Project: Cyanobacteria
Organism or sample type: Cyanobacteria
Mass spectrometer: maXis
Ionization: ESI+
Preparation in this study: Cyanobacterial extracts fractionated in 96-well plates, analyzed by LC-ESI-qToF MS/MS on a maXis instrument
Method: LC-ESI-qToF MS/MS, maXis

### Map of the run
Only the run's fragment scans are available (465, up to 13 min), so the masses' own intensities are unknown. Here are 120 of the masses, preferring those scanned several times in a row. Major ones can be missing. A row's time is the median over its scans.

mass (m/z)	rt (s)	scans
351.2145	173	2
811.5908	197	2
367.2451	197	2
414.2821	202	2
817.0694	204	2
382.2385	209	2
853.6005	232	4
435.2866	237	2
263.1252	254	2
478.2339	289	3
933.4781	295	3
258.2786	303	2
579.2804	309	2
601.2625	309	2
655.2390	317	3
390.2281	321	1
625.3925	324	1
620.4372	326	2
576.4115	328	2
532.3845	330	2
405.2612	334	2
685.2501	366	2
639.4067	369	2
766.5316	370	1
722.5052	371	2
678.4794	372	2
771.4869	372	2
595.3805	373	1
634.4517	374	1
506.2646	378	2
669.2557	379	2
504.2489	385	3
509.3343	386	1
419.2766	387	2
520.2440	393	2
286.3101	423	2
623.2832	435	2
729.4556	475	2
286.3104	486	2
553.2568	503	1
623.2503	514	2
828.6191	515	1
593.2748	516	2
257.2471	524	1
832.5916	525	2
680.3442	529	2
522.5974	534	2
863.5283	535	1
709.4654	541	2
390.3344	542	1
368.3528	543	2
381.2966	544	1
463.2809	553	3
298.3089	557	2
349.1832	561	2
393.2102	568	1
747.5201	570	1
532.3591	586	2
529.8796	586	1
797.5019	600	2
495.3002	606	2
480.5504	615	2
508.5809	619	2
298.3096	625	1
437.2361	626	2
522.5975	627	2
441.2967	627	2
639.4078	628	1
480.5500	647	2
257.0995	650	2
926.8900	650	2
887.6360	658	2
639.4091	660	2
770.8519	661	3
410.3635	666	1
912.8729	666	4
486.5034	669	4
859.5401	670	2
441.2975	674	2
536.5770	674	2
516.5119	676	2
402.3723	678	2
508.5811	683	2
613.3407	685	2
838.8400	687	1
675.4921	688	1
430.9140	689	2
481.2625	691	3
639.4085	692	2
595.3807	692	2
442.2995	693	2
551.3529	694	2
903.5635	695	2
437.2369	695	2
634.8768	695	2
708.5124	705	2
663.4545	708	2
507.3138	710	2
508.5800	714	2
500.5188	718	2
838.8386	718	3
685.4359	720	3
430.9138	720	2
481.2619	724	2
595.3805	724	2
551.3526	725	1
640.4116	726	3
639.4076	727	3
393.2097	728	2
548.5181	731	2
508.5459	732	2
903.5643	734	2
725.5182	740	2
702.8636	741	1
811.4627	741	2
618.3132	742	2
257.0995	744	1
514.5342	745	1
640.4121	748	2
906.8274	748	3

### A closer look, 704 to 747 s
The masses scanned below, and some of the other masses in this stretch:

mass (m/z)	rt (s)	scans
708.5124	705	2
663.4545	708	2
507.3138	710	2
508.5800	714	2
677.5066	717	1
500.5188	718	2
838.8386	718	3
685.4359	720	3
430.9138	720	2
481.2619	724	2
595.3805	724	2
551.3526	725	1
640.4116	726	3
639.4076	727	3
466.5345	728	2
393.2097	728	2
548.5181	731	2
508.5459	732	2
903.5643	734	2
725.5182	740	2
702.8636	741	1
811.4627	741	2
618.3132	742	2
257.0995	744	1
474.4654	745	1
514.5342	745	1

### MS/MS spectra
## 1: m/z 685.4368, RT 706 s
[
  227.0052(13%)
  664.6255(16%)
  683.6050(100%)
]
The ion is C42H63NaO4P+. This ion alone may not settle the call.

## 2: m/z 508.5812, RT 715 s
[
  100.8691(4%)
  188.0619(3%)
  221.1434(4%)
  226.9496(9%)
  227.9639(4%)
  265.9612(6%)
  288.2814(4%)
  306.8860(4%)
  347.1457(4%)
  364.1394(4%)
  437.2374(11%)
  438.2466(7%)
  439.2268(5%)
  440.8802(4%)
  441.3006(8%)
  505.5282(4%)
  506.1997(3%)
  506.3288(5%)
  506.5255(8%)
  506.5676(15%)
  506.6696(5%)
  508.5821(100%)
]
Best ion formula, uncertain: C35H74N+.

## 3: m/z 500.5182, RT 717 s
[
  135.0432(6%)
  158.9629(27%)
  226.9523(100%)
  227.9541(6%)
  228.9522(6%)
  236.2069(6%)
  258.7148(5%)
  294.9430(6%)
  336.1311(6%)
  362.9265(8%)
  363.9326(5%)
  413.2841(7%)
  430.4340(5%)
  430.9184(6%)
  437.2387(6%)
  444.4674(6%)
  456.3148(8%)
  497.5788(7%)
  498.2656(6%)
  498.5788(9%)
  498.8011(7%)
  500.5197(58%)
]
Reads as inorganic or metal-containing ion. A better scan would help confirm this.

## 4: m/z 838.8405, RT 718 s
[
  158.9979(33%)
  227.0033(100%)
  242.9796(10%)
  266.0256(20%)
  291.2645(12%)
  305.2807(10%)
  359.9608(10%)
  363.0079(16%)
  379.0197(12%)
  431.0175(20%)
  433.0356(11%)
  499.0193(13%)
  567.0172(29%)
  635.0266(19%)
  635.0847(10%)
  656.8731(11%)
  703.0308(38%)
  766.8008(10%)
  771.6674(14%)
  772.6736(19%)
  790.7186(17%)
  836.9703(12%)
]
Reads as salt cluster ion. A better scan would help confirm this.

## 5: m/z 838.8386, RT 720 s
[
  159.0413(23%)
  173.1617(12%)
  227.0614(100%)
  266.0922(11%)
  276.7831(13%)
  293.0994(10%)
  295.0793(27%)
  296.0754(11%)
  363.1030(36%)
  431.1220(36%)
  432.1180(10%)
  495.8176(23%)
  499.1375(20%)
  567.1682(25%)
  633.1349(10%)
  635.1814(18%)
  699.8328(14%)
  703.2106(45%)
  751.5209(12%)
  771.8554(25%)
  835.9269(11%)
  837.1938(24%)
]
Reads as salt cluster ion. A better scan would help confirm this.

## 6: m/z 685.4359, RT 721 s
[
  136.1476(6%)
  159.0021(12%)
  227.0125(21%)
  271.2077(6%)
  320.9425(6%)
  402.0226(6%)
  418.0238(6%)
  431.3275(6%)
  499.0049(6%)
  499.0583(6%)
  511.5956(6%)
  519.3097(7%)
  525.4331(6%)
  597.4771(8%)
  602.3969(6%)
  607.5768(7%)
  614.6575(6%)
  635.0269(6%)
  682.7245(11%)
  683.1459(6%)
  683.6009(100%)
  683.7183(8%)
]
Best ion formula, uncertain: C42H63NaO4P+. This ion alone may not settle the call.

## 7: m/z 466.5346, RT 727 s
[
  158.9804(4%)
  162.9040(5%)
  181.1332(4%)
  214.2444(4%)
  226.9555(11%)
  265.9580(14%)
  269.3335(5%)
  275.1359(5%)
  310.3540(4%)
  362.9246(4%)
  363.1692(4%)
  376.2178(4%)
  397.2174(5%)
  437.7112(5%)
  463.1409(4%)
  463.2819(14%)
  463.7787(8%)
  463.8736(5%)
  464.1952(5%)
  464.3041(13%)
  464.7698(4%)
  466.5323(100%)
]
Best ion formula, uncertain: C32H68N+. A better scan would help confirm this.

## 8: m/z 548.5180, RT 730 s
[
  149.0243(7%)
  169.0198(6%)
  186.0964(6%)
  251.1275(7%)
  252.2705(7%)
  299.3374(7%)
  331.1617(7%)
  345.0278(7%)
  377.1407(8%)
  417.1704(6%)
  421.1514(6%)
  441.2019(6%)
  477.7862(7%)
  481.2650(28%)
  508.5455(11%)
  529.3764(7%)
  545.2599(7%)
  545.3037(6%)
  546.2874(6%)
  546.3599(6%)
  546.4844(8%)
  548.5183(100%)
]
Best ion formula, uncertain: C34H71KNO+. This ion alone may not settle the call.

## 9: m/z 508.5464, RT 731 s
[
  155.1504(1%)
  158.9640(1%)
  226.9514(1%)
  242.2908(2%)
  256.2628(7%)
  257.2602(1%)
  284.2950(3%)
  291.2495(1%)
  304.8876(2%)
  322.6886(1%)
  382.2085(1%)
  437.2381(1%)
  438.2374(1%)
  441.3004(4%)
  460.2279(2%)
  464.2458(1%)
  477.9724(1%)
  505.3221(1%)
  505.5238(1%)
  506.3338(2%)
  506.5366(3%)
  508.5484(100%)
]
Best ion formula, uncertain: C34H70NO+. A better scan would help confirm this.

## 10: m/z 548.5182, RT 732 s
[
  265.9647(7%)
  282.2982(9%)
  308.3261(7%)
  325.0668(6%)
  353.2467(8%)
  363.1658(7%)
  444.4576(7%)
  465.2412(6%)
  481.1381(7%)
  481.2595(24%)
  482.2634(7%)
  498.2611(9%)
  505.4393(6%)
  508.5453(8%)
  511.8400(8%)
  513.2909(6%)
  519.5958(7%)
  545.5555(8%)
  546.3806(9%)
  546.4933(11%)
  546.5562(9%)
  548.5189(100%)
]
Best ion formula, uncertain: C34H71KNO+. This ion alone may not settle the call.

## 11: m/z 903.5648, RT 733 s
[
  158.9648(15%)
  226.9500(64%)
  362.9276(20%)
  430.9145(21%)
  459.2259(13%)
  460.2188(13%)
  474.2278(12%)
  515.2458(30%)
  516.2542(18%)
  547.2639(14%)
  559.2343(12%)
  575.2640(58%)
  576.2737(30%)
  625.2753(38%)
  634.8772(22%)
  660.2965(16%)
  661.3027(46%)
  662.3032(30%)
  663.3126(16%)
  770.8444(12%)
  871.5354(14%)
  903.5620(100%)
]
Precursor loses CH4O to 871.5354. Likely formula C55H74N4O7 ([M+H]+, ion C55H75N4O7+). Class: Tetrapyrroles and derivatives. A better scan would help confirm this.
Candidates for C55H74N4O7 [M+H]+, with the chance of each:
- C=Cc1c(C)c2cc3nc(c4c5nc(cc6[nH]c(cc1[nH]2)c(C)c6CC)C(C)=C5C(=O)OC4(O)C(=O)OC)C(CCC(=O)OCC=C(C)CCCC(C)CCCC(C)CCCC(C)C)C3C, p=0.09
- CCC1=C(C)C2=NC1=CC1=C(C)C3=C(O)C(O)(C(=O)OC)C(=C4NC(=CC5=NC(=C2)C(C(C)=O)=C5C)C(C)C4CCC(=O)OCC=C(C)CCCC(C)CCCC(C)CCCC(C)C)C3=N1, p=0.03
- not listed, p=0.88

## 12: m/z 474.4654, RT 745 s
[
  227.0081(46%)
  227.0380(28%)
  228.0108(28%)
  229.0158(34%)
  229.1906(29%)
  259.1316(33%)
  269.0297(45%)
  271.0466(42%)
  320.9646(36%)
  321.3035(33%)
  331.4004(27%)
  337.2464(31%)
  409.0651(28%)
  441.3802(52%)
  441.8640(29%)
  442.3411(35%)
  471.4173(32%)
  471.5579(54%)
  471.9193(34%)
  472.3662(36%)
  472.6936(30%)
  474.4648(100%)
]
Best ion formula, uncertain: C30H61NNaO+. This ion alone may not settle the call. Much of the strong signal is not assigned to this ion.

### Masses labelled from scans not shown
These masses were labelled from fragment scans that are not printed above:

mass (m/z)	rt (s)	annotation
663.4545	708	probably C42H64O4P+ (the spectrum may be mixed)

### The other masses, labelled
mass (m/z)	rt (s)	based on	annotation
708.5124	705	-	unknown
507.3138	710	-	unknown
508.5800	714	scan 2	tentatively C35H74N+
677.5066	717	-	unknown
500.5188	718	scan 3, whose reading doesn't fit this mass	unknown
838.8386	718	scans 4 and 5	probably a salt cluster ion
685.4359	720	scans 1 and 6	probably C42H63NaO4P+
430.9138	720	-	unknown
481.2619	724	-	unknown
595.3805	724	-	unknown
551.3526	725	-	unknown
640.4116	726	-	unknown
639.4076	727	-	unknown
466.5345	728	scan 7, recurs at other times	tentatively C32H68N+ (perhaps background, or a peak's tail)
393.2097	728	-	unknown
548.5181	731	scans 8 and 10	tentatively C34H71KNO+
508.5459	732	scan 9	tentatively C34H70NO+
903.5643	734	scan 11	probably C55H74N4O7 [M+H]+
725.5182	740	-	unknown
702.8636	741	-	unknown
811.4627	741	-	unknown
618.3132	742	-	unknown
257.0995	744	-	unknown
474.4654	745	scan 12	tentatively C30H61NNaO+ (the spectrum may be mixed)
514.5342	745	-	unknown